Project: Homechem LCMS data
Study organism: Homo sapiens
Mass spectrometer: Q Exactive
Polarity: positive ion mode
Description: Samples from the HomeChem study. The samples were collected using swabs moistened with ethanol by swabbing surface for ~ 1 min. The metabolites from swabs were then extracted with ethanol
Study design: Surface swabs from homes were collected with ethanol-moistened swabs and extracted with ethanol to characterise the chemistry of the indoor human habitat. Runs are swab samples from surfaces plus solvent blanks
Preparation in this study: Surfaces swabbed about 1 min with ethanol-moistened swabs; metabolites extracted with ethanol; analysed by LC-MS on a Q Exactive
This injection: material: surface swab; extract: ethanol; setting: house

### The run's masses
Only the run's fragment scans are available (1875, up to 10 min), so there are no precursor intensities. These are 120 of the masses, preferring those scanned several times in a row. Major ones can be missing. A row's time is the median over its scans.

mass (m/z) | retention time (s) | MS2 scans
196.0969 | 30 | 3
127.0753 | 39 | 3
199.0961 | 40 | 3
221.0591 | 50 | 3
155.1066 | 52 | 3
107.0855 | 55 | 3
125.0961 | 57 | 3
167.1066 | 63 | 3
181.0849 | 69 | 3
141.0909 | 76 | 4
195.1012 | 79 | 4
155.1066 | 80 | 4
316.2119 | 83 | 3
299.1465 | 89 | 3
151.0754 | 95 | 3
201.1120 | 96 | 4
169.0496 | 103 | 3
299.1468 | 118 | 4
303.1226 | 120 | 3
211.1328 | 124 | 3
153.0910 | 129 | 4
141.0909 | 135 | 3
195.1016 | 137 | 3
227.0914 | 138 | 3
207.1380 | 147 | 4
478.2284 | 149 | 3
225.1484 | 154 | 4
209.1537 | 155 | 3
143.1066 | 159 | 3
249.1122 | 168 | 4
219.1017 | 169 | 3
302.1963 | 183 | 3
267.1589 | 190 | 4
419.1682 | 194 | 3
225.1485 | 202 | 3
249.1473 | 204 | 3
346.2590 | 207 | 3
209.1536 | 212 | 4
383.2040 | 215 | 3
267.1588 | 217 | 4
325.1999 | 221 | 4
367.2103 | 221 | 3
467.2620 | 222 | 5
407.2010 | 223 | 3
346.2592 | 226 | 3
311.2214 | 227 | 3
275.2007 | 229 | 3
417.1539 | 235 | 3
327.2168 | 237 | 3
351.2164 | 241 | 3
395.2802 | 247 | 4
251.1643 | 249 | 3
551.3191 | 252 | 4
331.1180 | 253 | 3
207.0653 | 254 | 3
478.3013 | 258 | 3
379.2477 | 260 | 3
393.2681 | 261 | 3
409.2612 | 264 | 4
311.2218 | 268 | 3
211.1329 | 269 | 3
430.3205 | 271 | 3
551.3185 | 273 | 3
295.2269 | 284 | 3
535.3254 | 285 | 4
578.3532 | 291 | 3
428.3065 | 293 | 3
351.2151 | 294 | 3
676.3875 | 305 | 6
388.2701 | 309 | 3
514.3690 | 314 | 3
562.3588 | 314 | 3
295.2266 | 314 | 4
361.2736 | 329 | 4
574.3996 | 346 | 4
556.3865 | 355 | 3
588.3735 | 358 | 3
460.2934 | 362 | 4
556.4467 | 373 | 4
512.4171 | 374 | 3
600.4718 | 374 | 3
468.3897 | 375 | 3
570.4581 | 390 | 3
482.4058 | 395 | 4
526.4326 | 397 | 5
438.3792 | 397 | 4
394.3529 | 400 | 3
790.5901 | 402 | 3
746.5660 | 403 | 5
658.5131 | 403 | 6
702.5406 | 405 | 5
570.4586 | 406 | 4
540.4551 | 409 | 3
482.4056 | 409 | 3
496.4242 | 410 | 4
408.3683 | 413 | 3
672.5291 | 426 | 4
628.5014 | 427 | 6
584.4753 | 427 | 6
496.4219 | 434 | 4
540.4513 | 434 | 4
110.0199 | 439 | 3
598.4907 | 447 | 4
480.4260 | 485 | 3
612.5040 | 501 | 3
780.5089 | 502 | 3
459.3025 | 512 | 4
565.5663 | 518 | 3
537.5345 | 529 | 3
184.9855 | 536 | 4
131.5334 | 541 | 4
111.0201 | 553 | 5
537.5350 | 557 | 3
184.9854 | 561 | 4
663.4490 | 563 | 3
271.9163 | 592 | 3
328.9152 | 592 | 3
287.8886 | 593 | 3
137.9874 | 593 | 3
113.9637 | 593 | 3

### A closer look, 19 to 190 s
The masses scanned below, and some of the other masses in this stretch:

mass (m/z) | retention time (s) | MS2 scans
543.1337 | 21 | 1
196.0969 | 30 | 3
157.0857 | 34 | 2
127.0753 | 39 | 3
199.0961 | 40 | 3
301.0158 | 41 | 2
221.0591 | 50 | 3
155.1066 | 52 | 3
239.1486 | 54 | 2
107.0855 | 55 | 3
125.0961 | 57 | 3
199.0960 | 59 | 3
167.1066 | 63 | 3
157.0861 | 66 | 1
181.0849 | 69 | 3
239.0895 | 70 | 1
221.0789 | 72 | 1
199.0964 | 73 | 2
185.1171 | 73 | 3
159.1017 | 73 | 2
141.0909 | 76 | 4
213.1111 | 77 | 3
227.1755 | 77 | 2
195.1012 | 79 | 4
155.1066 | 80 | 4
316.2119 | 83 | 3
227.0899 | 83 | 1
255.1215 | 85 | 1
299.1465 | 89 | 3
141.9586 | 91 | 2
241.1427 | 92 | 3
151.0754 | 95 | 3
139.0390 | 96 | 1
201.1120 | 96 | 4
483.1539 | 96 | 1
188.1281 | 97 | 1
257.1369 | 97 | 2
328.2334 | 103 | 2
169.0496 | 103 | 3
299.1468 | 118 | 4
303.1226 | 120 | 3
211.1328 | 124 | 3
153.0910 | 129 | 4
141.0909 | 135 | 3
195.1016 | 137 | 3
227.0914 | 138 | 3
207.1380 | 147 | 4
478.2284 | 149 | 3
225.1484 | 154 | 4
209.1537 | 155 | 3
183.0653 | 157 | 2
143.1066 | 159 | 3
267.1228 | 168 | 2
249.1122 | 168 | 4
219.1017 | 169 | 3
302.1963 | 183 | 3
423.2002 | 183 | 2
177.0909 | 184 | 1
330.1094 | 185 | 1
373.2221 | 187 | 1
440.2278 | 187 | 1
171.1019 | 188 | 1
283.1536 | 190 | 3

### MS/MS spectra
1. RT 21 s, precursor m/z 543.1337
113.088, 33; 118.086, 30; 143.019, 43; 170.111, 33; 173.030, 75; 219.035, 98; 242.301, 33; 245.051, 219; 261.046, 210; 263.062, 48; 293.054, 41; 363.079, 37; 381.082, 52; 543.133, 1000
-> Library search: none. Ranked ion formulas (unconfirmed): C17H28N4O14P+ 0.27. Mass differences fit C6H10O5 to 381.082. Fragments with one fitting formula: 118.086 C5H12NO2+.

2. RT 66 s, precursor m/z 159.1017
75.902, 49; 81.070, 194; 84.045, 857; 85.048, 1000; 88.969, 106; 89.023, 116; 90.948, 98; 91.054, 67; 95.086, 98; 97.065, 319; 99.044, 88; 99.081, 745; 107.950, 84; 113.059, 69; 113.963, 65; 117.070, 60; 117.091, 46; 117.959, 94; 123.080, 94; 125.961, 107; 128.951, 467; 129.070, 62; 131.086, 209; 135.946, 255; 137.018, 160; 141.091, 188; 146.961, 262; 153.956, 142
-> Ion C8H15O3+, likely [M+H]+ of C8H14O3; structure open. Some main peaks are unassigned, so the spectrum may be mixed.

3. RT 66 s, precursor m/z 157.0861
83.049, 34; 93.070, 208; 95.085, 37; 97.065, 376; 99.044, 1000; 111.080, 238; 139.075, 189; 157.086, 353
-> Ion formula C8H13O3+; adduct and structure open. This scan alone may not settle the call.
Peaks:
- m/z 157.086 C8H13O3+ (precursor)
- m/z 139.075 C8H11O2+ (loss of H2O)
- m/z 111.080 C7H11O+ (loss of CH2O2)
- m/z 99.044 C5H7O2+ (loss of C3H6O)
- m/z 97.065 C6H9O+ (loss of C2H4O2)
- m/z 93.070 C7H9+ (loss of CH2O2 + H2O)

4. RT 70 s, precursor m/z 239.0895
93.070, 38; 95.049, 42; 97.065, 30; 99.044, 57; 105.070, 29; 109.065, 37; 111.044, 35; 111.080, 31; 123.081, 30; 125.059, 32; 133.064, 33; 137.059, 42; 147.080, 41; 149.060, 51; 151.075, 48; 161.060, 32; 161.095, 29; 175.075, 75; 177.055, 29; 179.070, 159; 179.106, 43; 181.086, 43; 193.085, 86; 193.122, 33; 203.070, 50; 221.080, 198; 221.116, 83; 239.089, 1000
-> Ion C10H16NaO5+, likely [M+Na]+ of C10H16O5; structure open. This scan alone may not settle the call.
Peaks:
- m/z 239.089 C10H16NaO5+ (precursor)
- m/z 181.086 C10H13O3+
- m/z 179.070 C10H11O3+
- m/z 161.060 C10H9O2+
- m/z 151.075 C9H11O2+
- m/z 149.060 C9H9O2+
- m/z 147.080 C10H11O+
- m/z 137.059 C8H9O2+
- m/z 133.064 C9H9O+
- m/z 125.059 C7H9O2+
- m/z 111.080 C7H11O+
- m/z 111.044 C6H7O2+
- m/z 109.065 C7H9O+
- m/z 105.070 C8H9+
- m/z 99.044 C5H7O2+
- m/z 97.065 C6H9O+
- m/z 95.049 C6H7O+
- m/z 93.070 C7H9+

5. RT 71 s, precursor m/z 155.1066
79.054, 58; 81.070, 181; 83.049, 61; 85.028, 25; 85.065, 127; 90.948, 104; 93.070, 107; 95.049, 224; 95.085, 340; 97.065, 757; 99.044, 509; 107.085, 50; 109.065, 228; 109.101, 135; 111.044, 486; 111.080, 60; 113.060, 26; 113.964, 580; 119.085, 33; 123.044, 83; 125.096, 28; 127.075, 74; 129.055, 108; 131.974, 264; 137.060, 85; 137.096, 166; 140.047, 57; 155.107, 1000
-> Ion C9H15O2+, likely [M+H]+ of C9H14O2; structure open.
Peaks:
- m/z 155.107 C9H15O2+ (precursor)
- m/z 137.096 C9H13O+ (loss of H2O)
- m/z 127.075 C7H11O2+ (loss of C2H4)
- m/z 119.085 C9H11+ (loss of 2 H2O)
- m/z 111.080 C7H11O+ (loss of C2H4O)
- m/z 111.044 C6H7O2+ (loss of C3H8)
- m/z 109.101 C8H13+ (loss of CH2O2)
- m/z 109.065 C7H9O+ (loss of C2H6O)
- m/z 107.085 C8H11+ (loss of CH4O2)
- m/z 99.044 C5H7O2+ (loss of C4H8)
- m/z 97.065 C6H9O+ (loss of C3H6O)
- m/z 95.085 C7H11+ (loss of C2H4O2)
- m/z 95.049 C6H7O+ (loss of C3H8O)
- m/z 93.070 C7H9+ (loss of C2H6O2)
- m/z 85.065 C5H9O+ (loss of C4H6O)
- m/z 83.049 C5H7O+ (loss of C4H8O)
- m/z 81.070 C6H9+ (loss of C3H6O2)
- m/z 79.054 C6H7+ (loss of C3H8O2)

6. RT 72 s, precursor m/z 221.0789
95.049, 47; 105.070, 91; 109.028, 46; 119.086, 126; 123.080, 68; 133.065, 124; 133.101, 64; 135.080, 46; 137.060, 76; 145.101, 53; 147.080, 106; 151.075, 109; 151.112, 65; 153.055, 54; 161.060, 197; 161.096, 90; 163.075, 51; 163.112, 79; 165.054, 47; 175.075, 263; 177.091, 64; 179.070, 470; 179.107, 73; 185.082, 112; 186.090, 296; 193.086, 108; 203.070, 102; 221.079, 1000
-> Ion C10H14NaO4+, likely [M+Na]+ of C10H14O4; structure open.
Peaks:
- m/z 221.079 C10H14NaO4+ (precursor)
- m/z 179.070 C10H11O3+
- m/z 165.054 C9H9O3+
- m/z 163.075 C10H11O2+
- m/z 161.060 C10H9O2+
- m/z 153.055 C8H9O3+ (loss of C2H5NaO)
- m/z 151.075 C9H11O2+ (loss of CH3NaO2)
- m/z 147.080 C10H11O+
- m/z 137.060 C8H9O2+ (loss of C2H5NaO2)
- m/z 133.065 C9H9O+
- m/z 119.086 C9H11+
- m/z 109.028 C6H5O2+
- m/z 105.070 C8H9+
- m/z 95.049 C6H7O+

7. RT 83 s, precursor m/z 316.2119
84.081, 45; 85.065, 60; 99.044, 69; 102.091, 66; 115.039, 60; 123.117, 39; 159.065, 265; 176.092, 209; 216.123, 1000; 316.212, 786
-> Tentatively COC(=O)CCC(=O)OCCN1C(C)(C)CC(O)CC1(C)C (C16H29NO5, [M+H]+).
Peaks:
- m/z 316.212 C16H30NO5+ (precursor)
- m/z 216.123 C10H18NO4+
- m/z 176.092 C7H14NO4+
- m/z 159.065 C7H11O4+
- m/z 115.039 C5H7O3+
- m/z 102.091 C5H12NO+
- m/z 99.044 C5H7O2+
- m/z 85.065 C5H9O+
- m/z 84.081 C5H10N+
Chance of each structure for C16H29NO5 [M+H]+:
- COC(=O)CCC(=O)OCCN1C(C)(C)CC(O)CC1(C)C (0.66)
- C=C(CC(=O)OC)OOCCN1C(C)(C)CC(O)CC1(C)C (0.06)
- COC(=O)CCC(=O)OCCN1C(C)(C)CCC(O)C1(C)C (0.03)
- something else (0.25)

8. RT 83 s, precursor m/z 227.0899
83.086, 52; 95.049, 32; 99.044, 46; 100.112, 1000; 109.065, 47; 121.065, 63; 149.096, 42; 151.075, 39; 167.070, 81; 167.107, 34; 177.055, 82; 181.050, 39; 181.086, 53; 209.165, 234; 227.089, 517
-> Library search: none. No formula scored well. Fragments with one fitting formula: 121.065 C8H9O+, 83.086 C6H11+.

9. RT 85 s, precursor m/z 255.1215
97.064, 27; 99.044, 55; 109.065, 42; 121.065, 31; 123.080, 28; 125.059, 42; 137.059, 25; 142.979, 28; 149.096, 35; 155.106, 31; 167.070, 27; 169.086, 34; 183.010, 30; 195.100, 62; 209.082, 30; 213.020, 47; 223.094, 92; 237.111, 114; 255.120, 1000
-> Ion C11H20NaO5+, likely [M+Na]+ of C11H20O5; structure open. This scan alone may not settle the call.
Peaks:
- m/z 255.120 C11H20NaO5+ (precursor)
- m/z 223.094 C10H16NaO4+ (loss of CH4O)
- m/z 169.086 C9H13O3+
- m/z 167.070 C9H11O3+
- m/z 155.106 C9H15O2+
- m/z 149.096 C10H13O+
- m/z 137.059 C8H9O2+
- m/z 125.059 C7H9O2+
- m/z 121.065 C8H9O+
- m/z 109.065 C7H9O+
- m/z 99.044 C5H7O2+
- m/z 97.064 C6H9O+

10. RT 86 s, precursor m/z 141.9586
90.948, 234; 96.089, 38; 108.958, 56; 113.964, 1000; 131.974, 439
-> Likely inorganic or metal-containing ion.

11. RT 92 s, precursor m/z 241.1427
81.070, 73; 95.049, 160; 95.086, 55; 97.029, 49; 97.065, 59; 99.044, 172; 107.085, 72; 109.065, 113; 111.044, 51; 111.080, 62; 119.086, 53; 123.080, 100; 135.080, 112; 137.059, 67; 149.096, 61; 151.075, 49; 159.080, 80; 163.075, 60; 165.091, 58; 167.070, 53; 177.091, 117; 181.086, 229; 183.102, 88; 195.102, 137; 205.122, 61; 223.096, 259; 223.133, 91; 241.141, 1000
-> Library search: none. No formula scored well. Mass differences fit H2O to 223.133, 2 H2O to 205.122, C2H6O to 195.102, C6H10O4 to 95.086. Fragments with one fitting formula: 149.096 C10H13O+, 119.086 C9H11+, 111.080 C7H11O+, 111.044 C6H7O2+, 109.065 C7H9O+, 107.085 C8H11+, 99.044 C5H7O2+, 97.065 C6H9O+, 97.029 C5H5O2+, 95.086 C7H11+, 95.049 C6H7O+, 81.070 C6H9+.

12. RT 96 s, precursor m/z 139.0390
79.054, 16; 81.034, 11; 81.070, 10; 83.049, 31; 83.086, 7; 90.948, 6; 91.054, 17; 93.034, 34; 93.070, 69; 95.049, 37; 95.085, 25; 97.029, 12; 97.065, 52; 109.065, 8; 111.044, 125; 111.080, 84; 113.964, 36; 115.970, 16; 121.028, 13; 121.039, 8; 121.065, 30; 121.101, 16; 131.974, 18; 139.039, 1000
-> Ion formula C7H7O3+; adduct and structure open.

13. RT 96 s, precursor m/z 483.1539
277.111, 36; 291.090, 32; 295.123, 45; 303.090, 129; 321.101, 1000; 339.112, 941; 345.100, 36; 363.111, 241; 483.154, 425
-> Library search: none. Ranked ion formulas (unconfirmed): C20H27N4O8S+ 0.09. Mass differences fit C6H10O5 to 321.101, C6H12O6 to 303.090.

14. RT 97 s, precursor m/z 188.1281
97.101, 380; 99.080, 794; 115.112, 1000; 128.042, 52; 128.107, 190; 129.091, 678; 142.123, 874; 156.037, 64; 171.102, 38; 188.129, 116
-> Tentatively 2-amino-4-oxononanoic acid, CCCCCC(=O)CC(N)C(=O)O (C9H17NO3, [M+H]+). Class: Carboxylic acids and derivatives.
Peaks:
- m/z 188.129 C9H18NO3+ (precursor)
- m/z 142.123 C8H16NO+ (loss of CH2O2)
- m/z 129.091 C7H13O2+ (loss of C2H5NO)
- m/z 128.107 C7H14NO+ (loss of C2H4O2)
- m/z 115.112 C7H15O+ (loss of C2H3NO2)
- m/z 99.080 C6H11O+ (loss of C3H7NO2)
- m/z 97.101 C7H13+ (loss of C2H5NO3)
Chance of each structure for C9H17NO3 [M+H]+:
- 2-amino-4-oxononanoic acid, CCCCCC(=O)CC(N)C(=O)O (0.52)
- something else (0.48)

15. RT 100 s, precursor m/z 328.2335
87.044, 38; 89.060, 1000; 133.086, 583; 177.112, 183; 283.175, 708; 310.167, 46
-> Tentatively CCOCCOCCOCCOCCOCCOCCO (C14H30O7, [M+NH4]+). Class: Organooxygen compounds.
Peaks:
- m/z 283.175 C12H27O7+ (loss of C2H7N)
- m/z 177.112 C8H17O4+
- m/z 133.086 C6H13O3+
- m/z 89.060 C4H9O2+
Chance of each structure for C14H30O7 [M+NH4]+:
- CCOCCOCCOCCOCCOCCOCCO (0.63)
- something else (0.37)

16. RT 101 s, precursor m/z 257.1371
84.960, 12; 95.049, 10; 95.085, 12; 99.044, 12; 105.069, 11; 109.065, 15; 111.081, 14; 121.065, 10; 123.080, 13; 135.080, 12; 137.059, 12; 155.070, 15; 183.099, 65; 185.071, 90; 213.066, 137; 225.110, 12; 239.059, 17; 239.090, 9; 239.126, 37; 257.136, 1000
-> Ion formula probably C11H22NaO5+. This scan alone may not settle the call.

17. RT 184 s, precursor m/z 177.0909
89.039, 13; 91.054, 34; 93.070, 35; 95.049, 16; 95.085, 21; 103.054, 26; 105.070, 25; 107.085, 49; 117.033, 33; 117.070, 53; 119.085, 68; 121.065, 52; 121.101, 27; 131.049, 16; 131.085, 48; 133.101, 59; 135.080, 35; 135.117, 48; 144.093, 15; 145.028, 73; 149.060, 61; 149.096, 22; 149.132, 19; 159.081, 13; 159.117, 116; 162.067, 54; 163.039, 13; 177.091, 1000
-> Ion formula C11H13O2+; adduct and structure open.
Peaks:
- m/z 177.091 C11H13O2+ (precursor)
- m/z 162.067 C10H10O2+•
- m/z 159.081 C11H11O+ (loss of H2O)
- m/z 149.096 C10H13O+ (loss of CO)
- m/z 149.060 C9H9O2+ (loss of C2H4)
- m/z 133.101 C10H13+ (loss of CO2)
- m/z 131.085 C10H11+ (loss of CH2O2)
- m/z 131.049 C9H7O+ (loss of C2H6O)
- m/z 121.065 C8H9O+ (loss of C3H4O)
- m/z 119.085 C9H11+ (loss of C2H2O2)
- m/z 117.070 C9H9+ (loss of C2H4O2)
- m/z 117.033 C8H5O+ (loss of C3H8O)
- m/z 107.085 C8H11+ (loss of C3H2O2)
- m/z 105.070 C8H9+ (loss of C3H4O2)
- m/z 103.054 C8H7+ (loss of C3H6O2)
- m/z 95.085 C7H11+ (loss of C4H2O2)
- m/z 95.049 C6H7O+ (loss of C5H6O)
- m/z 93.070 C7H9+ (loss of C4H4O2)
- m/z 91.054 C7H7+ (loss of C4H6O2)
- m/z 89.039 C7H5+ (loss of C4H8O2)

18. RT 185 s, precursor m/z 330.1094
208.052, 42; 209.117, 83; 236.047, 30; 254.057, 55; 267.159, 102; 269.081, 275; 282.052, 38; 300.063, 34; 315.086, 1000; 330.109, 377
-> Likely metal adduct ion.

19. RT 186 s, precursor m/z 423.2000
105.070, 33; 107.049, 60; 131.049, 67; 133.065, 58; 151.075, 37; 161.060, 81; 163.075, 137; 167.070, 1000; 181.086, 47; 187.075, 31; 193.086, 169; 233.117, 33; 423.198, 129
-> Tentatively 5,5'-Dimethoxysecoisolariciresinol, COc1cc(CC(CO)C(CO)Cc2cc(OC)c(O)c(OC)c2)cc(OC)c1O (C22H30O8, [M+H]+). Class: Dibenzylbutane lignans.
Peaks:
- m/z 423.198 C22H31O8+ (precursor)
- m/z 193.086 C11H13O3+
- m/z 181.086 C10H13O3+
- m/z 167.070 C9H11O3+
- m/z 163.075 C10H11O2+
- m/z 161.060 C10H9O2+
- m/z 133.065 C9H9O+
- m/z 131.049 C9H7O+
- m/z 107.049 C7H7O+
Chance of each structure for C22H30O8 [M+H]+:
- 5,5'-Dimethoxysecoisolariciresinol, COc1cc(CC(CO)C(CO)Cc2cc(OC)c(O)c(OC)c2)cc(OC)c1O (0.56)
- COc1cc(CC(O)C(O)CC(O)CCc2cc(OC)c(O)c(OC)c2)ccc1O (0.04)
- something else (0.40)

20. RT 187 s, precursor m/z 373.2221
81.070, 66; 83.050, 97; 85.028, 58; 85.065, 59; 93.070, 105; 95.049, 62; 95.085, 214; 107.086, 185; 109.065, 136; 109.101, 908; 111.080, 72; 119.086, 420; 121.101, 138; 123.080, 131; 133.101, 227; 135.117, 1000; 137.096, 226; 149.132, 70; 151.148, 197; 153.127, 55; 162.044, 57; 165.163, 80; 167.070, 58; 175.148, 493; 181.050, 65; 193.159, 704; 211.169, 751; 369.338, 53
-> Ion C19H33O7+, likely [M+H]+ of C19H32O7; structure open. Class: Fatty Acyls.
Peaks:
- m/z 211.169 C13H23O2+
- m/z 193.159 C13H21O+
- m/z 181.050 C9H9O4+
- m/z 175.148 C13H19+
- m/z 167.070 C9H11O3+
- m/z 165.163 C12H21+
- m/z 153.127 C10H17O+
- m/z 151.148 C11H19+
- m/z 149.132 C11H17+
- m/z 137.096 C9H13O+
- m/z 135.117 C10H15+
- m/z 133.101 C10H13+
- m/z 119.086 C9H11+
- m/z 111.080 C7H11O+
- m/z 109.101 C8H13+
- m/z 109.065 C7H9O+
- m/z 107.086 C8H11+
- m/z 95.085 C7H11+
- m/z 95.049 C6H7O+
- m/z 93.070 C7H9+
- m/z 85.065 C5H9O+
- m/z 85.028 C4H5O2+
- m/z 83.050 C5H7O+
- m/z 81.070 C6H9+
Chance of each structure for C19H32O7 [M+H]+:
- CC1=CC(=O)CC(C)(C)C1CCC(C)OC1OC(CO)C(O)C(O)C1O (0.12)
- something else (0.88)

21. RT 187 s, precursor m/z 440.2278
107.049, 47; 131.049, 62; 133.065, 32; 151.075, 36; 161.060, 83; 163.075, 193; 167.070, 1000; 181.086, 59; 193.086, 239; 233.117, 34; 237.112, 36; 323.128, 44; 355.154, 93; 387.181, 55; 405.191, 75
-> Elutes with scan 19, and together they fit one molecule, C22H30O8, as [M+H]+ there and [M+NH4]+ here. Tentatively 5,5'-Dimethoxysecoisolariciresinol, COc1cc(CC(CO)C(CO)Cc2cc(OC)c(O)c(OC)c2)cc(OC)c1O (C22H30O8, [M+NH4]+). Class: Dibenzylbutane lignans.
Peaks:
- m/z 405.191 C22H29O7+ (loss of H2O + NH3)
- m/z 387.181 C22H27O6+ (loss of 2 H2O + NH3)
- m/z 355.154 C21H23O5+
- m/z 323.128 C20H19O4+
- m/z 193.086 C11H13O3+
- m/z 181.086 C10H13O3+
- m/z 167.070 C9H11O3+
- m/z 163.075 C10H11O2+
- m/z 161.060 C10H9O2+
- m/z 131.049 C9H7O+
- m/z 107.049 C7H7O+
Chance of each structure for C22H30O8 [M+NH4]+:
- 5,5'-Dimethoxysecoisolariciresinol, COc1cc(CC(CO)C(CO)Cc2cc(OC)c(O)c(OC)c2)cc(OC)c1O (0.54)
- something else (0.46)

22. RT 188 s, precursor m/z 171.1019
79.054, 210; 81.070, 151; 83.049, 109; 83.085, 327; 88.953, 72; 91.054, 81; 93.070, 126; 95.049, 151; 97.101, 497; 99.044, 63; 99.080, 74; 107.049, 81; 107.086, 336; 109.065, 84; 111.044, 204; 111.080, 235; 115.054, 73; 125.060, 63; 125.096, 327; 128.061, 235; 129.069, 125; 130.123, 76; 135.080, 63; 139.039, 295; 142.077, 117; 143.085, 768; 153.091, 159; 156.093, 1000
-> Ion C9H15O3+, likely [M+H]+ of C9H14O3; structure open.
Peaks:
- m/z 153.091 C9H13O2+ (loss of H2O)
- m/z 125.060 C7H9O2+ (loss of C2H6O)
- m/z 111.080 C7H11O+ (loss of C2H4O2)
- m/z 111.044 C6H7O2+ (loss of C3H8O)
- m/z 109.065 C7H9O+ (loss of C2H6O2)
- m/z 107.086 C8H11+ (loss of CH2O2 + H2O)
- m/z 107.049 C7H7O+
- m/z 99.080 C6H11O+ (loss of C3H4O2)
- m/z 99.044 C5H7O2+ (loss of C4H8O)
- m/z 97.101 C7H13+ (loss of C2H2O3)
- m/z 95.049 C6H7O+ (loss of C3H8O2)
- m/z 93.070 C7H9+ (loss of C2H6O3)
- m/z 91.054 C7H7+
- m/z 83.085 C6H11+ (loss of C3H4O3)
- m/z 83.049 C5H7O+ (loss of C4H8O2)
- m/z 81.070 C6H9+ (loss of C3H6O3)
- m/z 79.054 C6H7+ (loss of C3H8O3)

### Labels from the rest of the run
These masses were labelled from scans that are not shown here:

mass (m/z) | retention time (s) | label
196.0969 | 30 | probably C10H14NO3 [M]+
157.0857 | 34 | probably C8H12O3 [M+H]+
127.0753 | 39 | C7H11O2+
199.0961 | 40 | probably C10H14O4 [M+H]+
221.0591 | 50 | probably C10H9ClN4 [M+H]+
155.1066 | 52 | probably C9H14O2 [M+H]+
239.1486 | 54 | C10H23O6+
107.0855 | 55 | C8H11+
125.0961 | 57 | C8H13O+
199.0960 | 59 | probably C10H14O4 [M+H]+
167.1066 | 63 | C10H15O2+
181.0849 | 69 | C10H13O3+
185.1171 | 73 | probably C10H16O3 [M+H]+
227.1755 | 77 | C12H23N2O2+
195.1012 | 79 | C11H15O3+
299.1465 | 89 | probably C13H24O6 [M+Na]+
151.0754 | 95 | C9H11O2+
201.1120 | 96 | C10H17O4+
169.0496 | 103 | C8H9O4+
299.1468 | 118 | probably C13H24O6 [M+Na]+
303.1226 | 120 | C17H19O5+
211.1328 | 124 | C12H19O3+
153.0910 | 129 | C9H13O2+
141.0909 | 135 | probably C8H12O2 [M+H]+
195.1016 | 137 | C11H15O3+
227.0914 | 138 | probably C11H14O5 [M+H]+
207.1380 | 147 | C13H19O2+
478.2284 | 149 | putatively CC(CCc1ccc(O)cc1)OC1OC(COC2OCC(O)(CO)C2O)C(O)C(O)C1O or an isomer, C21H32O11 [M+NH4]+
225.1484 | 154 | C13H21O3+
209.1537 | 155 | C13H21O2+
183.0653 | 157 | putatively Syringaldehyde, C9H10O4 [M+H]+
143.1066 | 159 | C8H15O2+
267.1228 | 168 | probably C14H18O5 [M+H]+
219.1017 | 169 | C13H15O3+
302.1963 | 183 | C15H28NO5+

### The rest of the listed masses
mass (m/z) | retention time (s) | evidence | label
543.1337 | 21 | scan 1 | unknown
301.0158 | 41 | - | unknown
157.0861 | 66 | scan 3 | probably C8H13O3+
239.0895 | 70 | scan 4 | probably C10H16O5 [M+Na]+
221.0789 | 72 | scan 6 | probably C10H14O4 [M+Na]+
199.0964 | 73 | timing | probably [M+H-H2O]+ of the molecule that gives 239.0895 (C10H16O5)
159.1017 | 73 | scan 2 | probably C8H14O3 [M+H]+ (the spectrum may be mixed)
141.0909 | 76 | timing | probably [M+H-H2O]+ of the molecule that gives 159.1017 (C8H14O3)
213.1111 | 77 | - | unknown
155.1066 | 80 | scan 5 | probably C9H14O2 [M+H]+
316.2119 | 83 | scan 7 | tentatively COC(=O)CCC(=O)OCCN1C(C)(C)CC(O)CC1(C)C, C16H29NO5 [M+H]+, usually a lab contaminant
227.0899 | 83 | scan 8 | unknown
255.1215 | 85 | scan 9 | probably C11H20O5 [M+Na]+
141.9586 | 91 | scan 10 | probably an inorganic or metal-containing ion
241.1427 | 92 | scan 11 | unknown
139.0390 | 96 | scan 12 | probably C7H7O3+
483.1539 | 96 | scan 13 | unknown
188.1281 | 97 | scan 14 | tentatively 2-amino-4-oxononanoic acid, C9H17NO3 [M+H]+
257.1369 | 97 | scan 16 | tentatively C11H22NaO5+
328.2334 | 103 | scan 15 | tentatively CCOCCOCCOCCOCCOCCOCCO, C14H30O7 [M+NH4]+, usually a lab contaminant
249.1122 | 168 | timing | probably [M+H-H2O]+ of the molecule that gives 267.1228 (C14H18O5)
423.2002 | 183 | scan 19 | tentatively 5,5'-Dimethoxysecoisolariciresinol, C22H30O8 [M+H]+
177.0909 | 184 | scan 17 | C11H13O2+
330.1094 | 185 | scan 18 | probably a metal adduct ion
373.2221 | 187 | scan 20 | probably C19H32O7 [M+H]+
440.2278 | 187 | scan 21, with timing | probably [M+NH4]+ of the molecule that gives 423.2002 (tentatively 5,5'-Dimethoxysecoisolariciresinol)
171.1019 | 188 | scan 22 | probably C9H14O3 [M+H]+
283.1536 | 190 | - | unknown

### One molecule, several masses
- At 70 s, 2 masses probably come from one molecule, C10H16O5: 239.0895 [M+Na]+ and 199.0964 [M+H-H2O]+.
- At 73 s, 2 masses probably come from one molecule, C8H14O3: 159.1017 [M+H]+ and 141.0909 [M+H-H2O]+.
- At 168 s, 2 masses probably come from one molecule, C14H18O5: 267.1228 [M+H]+ and 249.1122 [M+H-H2O]+.
- At 183 s, 2 masses probably come from one molecule, tentatively 5,5'-Dimethoxysecoisolariciresinol (C22H30O8): 423.2002 [M+H]+ and 440.2278 [M+NH4]+.